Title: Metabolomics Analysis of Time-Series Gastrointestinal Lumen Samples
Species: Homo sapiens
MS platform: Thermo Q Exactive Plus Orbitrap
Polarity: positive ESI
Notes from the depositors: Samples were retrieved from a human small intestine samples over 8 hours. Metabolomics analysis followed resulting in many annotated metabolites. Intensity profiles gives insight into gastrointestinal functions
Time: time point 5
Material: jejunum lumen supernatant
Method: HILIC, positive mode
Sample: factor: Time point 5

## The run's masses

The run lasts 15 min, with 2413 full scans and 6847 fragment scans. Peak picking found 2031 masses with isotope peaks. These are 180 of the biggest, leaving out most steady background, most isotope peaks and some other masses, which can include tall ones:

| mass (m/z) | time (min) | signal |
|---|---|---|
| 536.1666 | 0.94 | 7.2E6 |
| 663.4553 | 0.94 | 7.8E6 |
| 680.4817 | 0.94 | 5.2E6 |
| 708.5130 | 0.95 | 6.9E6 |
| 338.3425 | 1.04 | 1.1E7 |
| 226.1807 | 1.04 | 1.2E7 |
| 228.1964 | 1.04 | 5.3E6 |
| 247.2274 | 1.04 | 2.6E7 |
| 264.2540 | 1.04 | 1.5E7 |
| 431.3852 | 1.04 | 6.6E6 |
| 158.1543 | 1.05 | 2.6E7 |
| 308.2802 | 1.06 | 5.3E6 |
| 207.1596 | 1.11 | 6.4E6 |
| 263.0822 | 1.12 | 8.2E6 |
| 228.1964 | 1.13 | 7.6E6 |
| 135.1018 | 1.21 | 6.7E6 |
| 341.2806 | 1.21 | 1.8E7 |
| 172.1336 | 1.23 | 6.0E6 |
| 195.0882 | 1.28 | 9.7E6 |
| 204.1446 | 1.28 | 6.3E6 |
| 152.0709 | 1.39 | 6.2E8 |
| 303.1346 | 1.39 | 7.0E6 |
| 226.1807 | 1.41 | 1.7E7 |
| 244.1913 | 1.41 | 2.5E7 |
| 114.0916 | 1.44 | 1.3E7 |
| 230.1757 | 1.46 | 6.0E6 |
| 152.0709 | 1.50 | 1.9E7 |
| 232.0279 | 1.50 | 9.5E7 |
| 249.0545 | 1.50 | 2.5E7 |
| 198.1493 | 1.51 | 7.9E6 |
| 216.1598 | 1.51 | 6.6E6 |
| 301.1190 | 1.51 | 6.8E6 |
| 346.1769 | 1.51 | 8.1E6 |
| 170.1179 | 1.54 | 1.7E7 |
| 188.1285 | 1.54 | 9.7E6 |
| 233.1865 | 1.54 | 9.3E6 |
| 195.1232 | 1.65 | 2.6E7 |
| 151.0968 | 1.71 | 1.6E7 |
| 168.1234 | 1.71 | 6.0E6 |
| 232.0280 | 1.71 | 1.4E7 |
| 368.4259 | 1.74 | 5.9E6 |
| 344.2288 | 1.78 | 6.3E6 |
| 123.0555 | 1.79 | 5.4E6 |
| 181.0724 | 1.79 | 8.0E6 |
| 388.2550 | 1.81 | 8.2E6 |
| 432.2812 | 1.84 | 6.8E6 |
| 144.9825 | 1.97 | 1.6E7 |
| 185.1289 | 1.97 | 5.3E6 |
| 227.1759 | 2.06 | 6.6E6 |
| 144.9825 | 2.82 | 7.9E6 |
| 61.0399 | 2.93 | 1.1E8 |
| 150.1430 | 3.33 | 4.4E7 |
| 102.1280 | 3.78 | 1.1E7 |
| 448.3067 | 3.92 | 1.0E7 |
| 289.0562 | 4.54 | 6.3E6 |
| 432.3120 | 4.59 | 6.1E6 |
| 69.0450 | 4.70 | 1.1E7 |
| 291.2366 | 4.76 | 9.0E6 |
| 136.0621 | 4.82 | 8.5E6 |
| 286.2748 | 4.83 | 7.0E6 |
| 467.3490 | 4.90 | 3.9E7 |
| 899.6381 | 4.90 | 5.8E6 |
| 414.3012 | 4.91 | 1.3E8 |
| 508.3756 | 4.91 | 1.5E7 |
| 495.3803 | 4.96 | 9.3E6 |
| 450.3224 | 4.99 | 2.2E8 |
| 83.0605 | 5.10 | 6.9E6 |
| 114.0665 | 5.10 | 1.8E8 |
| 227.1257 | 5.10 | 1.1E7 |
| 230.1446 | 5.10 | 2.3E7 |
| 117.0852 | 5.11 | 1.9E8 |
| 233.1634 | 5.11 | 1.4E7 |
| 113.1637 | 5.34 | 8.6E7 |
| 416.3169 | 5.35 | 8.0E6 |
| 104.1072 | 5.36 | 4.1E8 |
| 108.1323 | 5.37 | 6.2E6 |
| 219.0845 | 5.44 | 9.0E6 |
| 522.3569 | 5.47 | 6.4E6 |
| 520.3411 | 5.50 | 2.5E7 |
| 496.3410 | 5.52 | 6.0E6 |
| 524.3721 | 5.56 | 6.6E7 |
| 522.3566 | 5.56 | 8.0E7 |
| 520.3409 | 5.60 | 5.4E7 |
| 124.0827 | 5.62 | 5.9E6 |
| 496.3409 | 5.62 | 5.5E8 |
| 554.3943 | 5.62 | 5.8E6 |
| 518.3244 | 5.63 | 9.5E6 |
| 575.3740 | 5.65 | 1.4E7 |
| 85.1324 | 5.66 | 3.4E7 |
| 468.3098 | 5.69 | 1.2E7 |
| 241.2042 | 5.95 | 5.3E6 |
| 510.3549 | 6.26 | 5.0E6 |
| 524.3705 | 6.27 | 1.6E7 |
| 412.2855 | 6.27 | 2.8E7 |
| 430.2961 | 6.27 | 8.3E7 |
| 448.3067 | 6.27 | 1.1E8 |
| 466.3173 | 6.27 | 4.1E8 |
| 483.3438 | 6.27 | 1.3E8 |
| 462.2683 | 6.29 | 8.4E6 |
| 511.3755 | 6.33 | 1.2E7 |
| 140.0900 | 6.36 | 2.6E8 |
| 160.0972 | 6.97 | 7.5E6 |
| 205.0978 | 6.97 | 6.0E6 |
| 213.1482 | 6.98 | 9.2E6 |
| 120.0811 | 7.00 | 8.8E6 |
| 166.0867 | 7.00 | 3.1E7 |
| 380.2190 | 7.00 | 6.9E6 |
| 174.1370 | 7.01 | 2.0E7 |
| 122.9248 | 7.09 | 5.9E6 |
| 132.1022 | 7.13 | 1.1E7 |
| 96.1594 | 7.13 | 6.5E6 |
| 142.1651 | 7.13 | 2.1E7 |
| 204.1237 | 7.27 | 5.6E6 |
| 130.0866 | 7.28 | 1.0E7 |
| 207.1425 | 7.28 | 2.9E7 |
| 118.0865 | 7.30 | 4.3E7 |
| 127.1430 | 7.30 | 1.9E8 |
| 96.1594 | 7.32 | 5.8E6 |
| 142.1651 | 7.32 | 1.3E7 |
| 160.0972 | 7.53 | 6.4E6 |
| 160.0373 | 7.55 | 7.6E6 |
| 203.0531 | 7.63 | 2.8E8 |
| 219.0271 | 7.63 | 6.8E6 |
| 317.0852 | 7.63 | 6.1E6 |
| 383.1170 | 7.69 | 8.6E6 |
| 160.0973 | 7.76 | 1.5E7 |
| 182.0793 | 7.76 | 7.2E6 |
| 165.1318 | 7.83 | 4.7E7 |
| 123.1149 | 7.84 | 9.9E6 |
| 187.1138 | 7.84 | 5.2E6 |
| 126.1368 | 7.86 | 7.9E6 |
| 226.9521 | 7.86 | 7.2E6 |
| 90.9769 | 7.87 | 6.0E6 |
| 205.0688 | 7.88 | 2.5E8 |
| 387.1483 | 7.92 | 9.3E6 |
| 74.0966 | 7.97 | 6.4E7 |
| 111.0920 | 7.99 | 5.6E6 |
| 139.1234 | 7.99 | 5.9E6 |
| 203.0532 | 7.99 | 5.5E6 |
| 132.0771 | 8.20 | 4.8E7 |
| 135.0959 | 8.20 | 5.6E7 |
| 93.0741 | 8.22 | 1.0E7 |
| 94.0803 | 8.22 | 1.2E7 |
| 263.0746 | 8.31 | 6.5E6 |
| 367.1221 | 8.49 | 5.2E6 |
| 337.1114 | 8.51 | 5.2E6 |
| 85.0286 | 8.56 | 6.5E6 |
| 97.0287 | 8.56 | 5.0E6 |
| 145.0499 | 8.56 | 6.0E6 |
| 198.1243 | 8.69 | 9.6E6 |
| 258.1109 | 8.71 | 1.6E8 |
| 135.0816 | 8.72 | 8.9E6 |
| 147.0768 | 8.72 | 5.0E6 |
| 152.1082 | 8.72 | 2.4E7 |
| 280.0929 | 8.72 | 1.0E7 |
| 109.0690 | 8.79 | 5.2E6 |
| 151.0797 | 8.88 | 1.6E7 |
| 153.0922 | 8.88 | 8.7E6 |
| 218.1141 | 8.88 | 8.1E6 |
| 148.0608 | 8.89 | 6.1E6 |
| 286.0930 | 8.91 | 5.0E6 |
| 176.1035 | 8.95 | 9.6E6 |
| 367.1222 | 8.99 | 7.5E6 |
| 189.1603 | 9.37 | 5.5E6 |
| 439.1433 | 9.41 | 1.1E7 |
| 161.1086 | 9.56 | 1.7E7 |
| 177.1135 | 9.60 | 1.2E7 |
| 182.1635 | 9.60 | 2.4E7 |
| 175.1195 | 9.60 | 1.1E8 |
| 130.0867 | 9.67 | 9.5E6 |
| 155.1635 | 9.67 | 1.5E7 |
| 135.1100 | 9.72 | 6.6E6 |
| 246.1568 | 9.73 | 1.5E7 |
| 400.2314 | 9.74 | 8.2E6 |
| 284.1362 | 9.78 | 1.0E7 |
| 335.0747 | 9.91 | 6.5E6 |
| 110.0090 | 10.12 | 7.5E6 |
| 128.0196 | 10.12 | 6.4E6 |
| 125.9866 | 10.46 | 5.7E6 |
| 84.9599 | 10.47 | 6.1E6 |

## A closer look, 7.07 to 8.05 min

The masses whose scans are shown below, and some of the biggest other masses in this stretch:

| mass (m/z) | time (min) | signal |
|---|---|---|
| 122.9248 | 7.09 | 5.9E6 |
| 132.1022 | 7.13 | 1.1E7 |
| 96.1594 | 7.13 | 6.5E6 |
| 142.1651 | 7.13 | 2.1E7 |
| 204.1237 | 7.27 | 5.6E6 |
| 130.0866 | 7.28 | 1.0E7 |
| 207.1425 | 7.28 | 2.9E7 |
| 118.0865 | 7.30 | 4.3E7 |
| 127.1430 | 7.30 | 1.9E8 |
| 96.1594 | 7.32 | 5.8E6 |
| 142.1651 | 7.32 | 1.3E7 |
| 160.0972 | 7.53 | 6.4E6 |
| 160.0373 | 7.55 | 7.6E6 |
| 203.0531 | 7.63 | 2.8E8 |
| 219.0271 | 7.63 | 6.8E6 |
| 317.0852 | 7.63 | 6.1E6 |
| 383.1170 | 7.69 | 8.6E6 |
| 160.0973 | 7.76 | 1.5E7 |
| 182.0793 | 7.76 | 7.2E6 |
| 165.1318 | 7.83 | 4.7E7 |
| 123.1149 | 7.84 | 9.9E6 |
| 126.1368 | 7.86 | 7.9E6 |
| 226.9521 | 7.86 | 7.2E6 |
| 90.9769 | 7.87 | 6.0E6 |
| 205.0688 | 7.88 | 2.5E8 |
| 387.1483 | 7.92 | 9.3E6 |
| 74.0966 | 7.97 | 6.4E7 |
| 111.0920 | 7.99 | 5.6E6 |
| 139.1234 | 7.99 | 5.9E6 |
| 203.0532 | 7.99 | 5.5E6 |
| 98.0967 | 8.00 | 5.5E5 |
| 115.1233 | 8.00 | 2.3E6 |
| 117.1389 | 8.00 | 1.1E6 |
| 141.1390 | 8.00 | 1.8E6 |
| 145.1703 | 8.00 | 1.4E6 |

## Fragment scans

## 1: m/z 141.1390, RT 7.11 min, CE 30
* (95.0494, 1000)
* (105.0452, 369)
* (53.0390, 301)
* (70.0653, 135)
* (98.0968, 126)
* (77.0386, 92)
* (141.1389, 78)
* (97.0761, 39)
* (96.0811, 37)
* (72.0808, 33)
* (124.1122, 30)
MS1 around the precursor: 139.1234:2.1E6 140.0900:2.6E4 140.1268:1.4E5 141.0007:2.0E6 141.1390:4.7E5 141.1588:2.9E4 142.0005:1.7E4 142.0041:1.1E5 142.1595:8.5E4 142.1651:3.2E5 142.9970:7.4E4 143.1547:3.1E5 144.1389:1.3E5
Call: Ion C8H17N2+, likely [M+H]+ of C8H16N2; structure open. Much of the strong signal is not assigned to this ion. The spectrum may be mixed.

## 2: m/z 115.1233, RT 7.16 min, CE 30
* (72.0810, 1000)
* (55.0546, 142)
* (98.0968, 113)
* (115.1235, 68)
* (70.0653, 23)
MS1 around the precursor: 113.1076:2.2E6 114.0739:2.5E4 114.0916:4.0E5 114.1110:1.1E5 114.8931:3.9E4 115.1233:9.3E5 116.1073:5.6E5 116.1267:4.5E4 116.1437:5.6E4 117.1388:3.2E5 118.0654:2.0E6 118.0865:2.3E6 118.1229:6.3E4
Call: Ion C6H15N2+, likely [M+H]+ of C6H14N2; structure open. (p = 0.74).
Peak formulas, by exact mass:
  115.1235: C6H15N2+ (precursor)
  98.0968: C6H12N+ (loss of NH3)
  72.0810: C4H10N+ (loss of C2H5N)
  55.0546: C4H7+ (loss of C2H8N2)
Possible structures for C6H14N2 [M+H]+ (probability):
  2,4,5-trimethylimidazolidine, CC1NC(C)C(C)N1 0.04
  2-methyl-1,3-diazepane, CC1NCCCCN1 0.04
  N'-ethenylbutane-1,4-diamine, C=CNCCCCN 0.04
  2-(aziridin-1-yl)-2-methylpropan-1-amine, CC(C)(CN)N1CC1 0.03
  something else 0.85

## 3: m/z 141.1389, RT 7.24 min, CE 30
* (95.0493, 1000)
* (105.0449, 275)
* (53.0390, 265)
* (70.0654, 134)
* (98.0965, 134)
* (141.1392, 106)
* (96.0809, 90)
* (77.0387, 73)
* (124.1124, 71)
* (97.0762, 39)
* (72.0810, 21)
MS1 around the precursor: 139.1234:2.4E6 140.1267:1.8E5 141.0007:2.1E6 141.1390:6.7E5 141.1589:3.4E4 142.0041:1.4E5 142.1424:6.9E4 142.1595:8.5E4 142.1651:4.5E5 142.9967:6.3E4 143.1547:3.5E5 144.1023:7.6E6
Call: Ion C8H17N2+, likely [M+H]+ of C8H16N2; structure open. Much of the strong signal is not assigned to this ion. The spectrum may be mixed.

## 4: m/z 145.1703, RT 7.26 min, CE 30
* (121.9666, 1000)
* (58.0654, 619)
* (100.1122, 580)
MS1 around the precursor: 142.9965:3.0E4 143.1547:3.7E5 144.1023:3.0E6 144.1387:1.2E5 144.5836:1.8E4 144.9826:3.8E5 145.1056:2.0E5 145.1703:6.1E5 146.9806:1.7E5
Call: Ion formula probably C8H21N2+. (p = 0.71).
Peak formulas, by exact mass:
  100.1122: C6H14N+ (loss of C2H7N)
  58.0654: C3H8N+ (loss of C5H13N)
Possible structures for C8H20N2 [M+H]+ (probability):
  1-N,1-N,3-N,3-N-tetramethylbutane-1,3-diamine, CC(CCN(C)C)N(C)C 0.10
  N',N'-dimethylhexane-1,6-diamine, CN(C)CCCCCCN 0.07
  N,N'-diethylbutane-1,4-diamine, CCNCCCCNCC 0.04
  something else 0.79

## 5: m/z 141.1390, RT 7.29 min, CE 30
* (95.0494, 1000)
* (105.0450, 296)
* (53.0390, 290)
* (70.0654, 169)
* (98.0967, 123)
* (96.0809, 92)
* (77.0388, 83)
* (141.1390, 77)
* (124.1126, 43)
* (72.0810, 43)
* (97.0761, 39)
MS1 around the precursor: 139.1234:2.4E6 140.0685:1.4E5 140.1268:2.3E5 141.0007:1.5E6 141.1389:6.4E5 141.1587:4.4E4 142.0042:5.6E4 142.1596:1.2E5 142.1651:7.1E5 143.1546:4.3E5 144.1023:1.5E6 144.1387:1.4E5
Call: Ion C8H17N2+, likely [M+H]+ of C8H16N2; structure open. Much of the strong signal is not assigned to this ion. The spectrum may be mixed.

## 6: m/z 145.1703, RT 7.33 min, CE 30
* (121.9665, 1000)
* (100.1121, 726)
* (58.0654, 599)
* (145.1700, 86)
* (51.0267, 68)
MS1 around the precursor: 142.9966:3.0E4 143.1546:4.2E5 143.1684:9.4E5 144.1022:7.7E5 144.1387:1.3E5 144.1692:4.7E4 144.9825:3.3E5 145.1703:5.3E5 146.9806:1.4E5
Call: Ion C8H21N2+, likely [M+H]+ of C8H20N2; structure open. (p = 0.99). Likely class: Organonitrogen compounds.
Peak formulas, by exact mass:
  145.1700: C8H21N2+ (precursor)
  100.1121: C6H14N+ (loss of C2H7N)
  58.0654: C3H8N+ (loss of C5H13N)
Possible structures for C8H20N2 [M+H]+ (probability):
  1-N,1-N,3-N,3-N-tetramethylbutane-1,3-diamine, CC(CCN(C)C)N(C)C 0.12
  1-N,3-N-diethylbutane-1,3-diamine, CCNCCC(C)NCC 0.03
  something else 0.85

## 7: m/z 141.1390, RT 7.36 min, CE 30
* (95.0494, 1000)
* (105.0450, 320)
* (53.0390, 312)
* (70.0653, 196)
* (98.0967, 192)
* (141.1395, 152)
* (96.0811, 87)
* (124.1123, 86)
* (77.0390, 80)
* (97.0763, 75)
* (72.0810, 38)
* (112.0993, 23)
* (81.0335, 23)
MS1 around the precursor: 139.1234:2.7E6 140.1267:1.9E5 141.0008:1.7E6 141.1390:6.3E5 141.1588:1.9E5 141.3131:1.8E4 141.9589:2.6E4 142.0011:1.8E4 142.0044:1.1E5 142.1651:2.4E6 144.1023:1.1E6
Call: Ion C8H17N2+, likely [M+H]+ of C8H16N2; structure open. Much of the strong signal is not assigned to this ion. The spectrum may be mixed.

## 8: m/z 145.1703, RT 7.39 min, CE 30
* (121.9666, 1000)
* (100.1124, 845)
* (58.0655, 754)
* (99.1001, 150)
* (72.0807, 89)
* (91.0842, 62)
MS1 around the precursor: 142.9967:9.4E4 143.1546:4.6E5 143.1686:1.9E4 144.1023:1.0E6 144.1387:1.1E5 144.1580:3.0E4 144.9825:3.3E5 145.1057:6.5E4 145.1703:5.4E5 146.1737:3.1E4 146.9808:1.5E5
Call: Ion C8H21N2+, likely [M+H]+ of C8H20N2; structure open. (p = 0.99). Likely class: Organonitrogen compounds.
Peak formulas, by exact mass:
  100.1124: C6H14N+ (loss of C2H7N)
  72.0807: C4H10N+ (loss of C4H11N)
  58.0655: C3H8N+ (loss of C5H13N)
Possible structures for C8H20N2 [M+H]+ (probability):
  1-N,1-N,3-N,3-N-tetramethylbutane-1,3-diamine, CC(CCN(C)C)N(C)C 0.12
  1-N,3-N-diethylbutane-1,3-diamine, CCNCCC(C)NCC 0.03
  something else 0.85

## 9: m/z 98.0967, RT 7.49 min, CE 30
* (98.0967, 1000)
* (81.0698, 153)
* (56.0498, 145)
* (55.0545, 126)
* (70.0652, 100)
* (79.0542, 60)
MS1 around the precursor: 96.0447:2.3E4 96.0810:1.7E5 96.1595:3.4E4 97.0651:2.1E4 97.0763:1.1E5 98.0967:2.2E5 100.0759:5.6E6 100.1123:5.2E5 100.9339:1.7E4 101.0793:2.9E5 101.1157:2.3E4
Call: This mass peaks at the same time as that of scan 2, which has this ion among its fragments, so it may be a piece broken off in the ion source. Without that clue: The ion is C6H12N+. (p = 1.00).
Peak formulas, by exact mass:
  98.0967: C6H12N+ (precursor)
  81.0698: C6H9+ (loss of NH3)
  70.0652: C4H8N+ (loss of C2H4)
  56.0498: C3H6N+ (loss of C3H6)
  55.0545: C4H7+ (loss of C2H5N)

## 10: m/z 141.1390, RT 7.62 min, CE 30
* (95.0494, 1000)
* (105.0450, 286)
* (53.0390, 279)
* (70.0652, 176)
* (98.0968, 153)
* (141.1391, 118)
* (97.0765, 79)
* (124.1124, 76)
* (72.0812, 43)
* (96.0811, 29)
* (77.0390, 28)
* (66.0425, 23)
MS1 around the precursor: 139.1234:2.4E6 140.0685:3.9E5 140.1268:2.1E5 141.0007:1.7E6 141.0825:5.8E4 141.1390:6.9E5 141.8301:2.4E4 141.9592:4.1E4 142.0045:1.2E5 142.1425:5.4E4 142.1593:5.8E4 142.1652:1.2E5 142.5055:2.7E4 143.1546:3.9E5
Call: Ion C8H17N2+, likely [M+H]+ of C8H16N2; structure open. Much of the strong signal is not assigned to this ion. The spectrum may be mixed.

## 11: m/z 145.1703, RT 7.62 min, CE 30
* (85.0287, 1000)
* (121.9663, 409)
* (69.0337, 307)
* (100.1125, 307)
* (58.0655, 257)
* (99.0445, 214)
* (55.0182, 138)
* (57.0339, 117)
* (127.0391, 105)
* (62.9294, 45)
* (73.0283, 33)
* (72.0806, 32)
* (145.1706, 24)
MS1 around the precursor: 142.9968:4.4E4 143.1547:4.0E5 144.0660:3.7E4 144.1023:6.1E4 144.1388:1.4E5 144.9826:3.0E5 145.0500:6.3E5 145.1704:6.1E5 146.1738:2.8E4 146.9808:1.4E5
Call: Ion C8H21N2+, likely [M+H]+ of C8H20N2; structure open. Much of the strong signal is not assigned to this ion. The spectrum may be mixed.

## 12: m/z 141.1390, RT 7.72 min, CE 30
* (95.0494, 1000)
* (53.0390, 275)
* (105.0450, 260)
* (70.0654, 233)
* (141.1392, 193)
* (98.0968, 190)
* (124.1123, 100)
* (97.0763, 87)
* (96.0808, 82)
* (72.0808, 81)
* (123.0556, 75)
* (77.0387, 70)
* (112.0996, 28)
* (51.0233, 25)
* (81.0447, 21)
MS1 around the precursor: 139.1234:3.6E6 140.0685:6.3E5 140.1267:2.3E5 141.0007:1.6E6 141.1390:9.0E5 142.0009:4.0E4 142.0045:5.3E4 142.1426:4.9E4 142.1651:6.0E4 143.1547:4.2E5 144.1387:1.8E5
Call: Ion C8H17N2+, likely [M+H]+ of C8H16N2; structure open. Much of the strong signal is not assigned to this ion. The spectrum may be mixed.

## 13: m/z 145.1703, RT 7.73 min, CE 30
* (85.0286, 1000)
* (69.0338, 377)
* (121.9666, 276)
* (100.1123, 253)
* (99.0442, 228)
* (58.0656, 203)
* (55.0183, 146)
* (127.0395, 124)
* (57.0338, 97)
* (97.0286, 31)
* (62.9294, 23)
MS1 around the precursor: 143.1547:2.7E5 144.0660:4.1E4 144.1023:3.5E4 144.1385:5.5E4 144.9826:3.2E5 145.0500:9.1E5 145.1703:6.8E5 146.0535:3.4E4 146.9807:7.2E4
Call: Ion C8H21N2+, likely [M+H]+ of C8H20N2; structure open. Much of the strong signal is not assigned to this ion. The spectrum may be mixed.

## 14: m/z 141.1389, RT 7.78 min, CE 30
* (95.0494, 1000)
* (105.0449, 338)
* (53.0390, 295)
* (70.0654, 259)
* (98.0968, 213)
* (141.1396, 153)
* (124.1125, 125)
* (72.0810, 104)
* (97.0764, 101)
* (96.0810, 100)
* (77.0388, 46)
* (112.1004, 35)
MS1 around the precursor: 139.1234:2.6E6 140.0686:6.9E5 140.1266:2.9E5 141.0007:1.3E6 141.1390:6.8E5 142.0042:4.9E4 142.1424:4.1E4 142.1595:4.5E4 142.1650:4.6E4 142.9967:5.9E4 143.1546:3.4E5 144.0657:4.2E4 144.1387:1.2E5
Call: Ion C8H17N2+, likely [M+H]+ of C8H16N2; structure open. The spectrum may be mixed.

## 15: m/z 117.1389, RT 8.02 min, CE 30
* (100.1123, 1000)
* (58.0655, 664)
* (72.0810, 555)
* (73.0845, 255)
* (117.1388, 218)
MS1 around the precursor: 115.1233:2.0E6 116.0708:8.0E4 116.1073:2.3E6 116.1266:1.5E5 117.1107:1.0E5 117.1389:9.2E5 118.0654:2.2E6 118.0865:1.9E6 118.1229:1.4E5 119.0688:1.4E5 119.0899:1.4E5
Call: Ion C6H17N2+, likely [M+H]+ of C6H16N2; structure open. (p = 0.98). Likely class: Organonitrogen compounds.
Peak formulas, by exact mass:
  117.1388: C6H17N2+ (precursor)
  100.1123: C6H14N+ (loss of NH3)
  72.0810: C4H10N+ (loss of C2H7N)
  58.0655: C3H8N+ (loss of C3H9N)

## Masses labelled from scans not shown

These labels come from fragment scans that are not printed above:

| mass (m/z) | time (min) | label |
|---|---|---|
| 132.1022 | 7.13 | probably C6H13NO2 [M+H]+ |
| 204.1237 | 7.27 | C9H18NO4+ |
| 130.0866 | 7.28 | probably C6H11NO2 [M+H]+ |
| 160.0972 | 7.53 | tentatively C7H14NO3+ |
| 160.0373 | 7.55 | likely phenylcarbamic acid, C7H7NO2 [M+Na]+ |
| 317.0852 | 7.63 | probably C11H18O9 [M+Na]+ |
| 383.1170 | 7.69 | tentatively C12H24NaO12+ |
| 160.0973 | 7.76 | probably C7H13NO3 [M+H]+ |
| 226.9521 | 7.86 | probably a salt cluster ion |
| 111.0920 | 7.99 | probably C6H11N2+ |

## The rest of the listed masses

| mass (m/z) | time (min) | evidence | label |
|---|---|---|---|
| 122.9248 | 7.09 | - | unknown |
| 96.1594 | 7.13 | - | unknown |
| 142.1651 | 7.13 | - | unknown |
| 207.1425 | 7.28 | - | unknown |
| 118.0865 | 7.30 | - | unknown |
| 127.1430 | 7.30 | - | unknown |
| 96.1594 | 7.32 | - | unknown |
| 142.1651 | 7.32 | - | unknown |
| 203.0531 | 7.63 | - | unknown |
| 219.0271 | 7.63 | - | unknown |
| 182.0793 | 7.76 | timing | probably [M+Na]+ of the molecule that gives 160.0973 (C7H13NO3) |
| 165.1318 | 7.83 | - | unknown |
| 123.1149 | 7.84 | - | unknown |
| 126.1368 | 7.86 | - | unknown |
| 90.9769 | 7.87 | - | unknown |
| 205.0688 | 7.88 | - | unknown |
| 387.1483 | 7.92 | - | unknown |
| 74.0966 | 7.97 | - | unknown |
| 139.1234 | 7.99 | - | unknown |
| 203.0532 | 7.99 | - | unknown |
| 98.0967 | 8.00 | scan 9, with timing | C6H12N+, probably an in-source fragment of the molecule that gives 115.1233 (C6H14N2) |
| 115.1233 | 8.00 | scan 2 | probably C6H14N2 [M+H]+ |
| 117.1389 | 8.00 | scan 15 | probably C6H16N2 [M+H]+ |
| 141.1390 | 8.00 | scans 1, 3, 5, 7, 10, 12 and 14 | probably C8H16N2 [M+H]+ (the spectrum may be mixed) |
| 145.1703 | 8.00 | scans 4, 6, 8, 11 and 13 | probably C8H20N2 [M+H]+ |

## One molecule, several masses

- At 7.76 min, 2 masses probably come from one molecule, C7H13NO3: 160.0973 [M+H]+ and 182.0793 [M+Na]+.
- At 8.00 min, 2 masses probably come from one molecule, C6H14N2: 115.1233 [M+H]+ and 98.0967 fragment.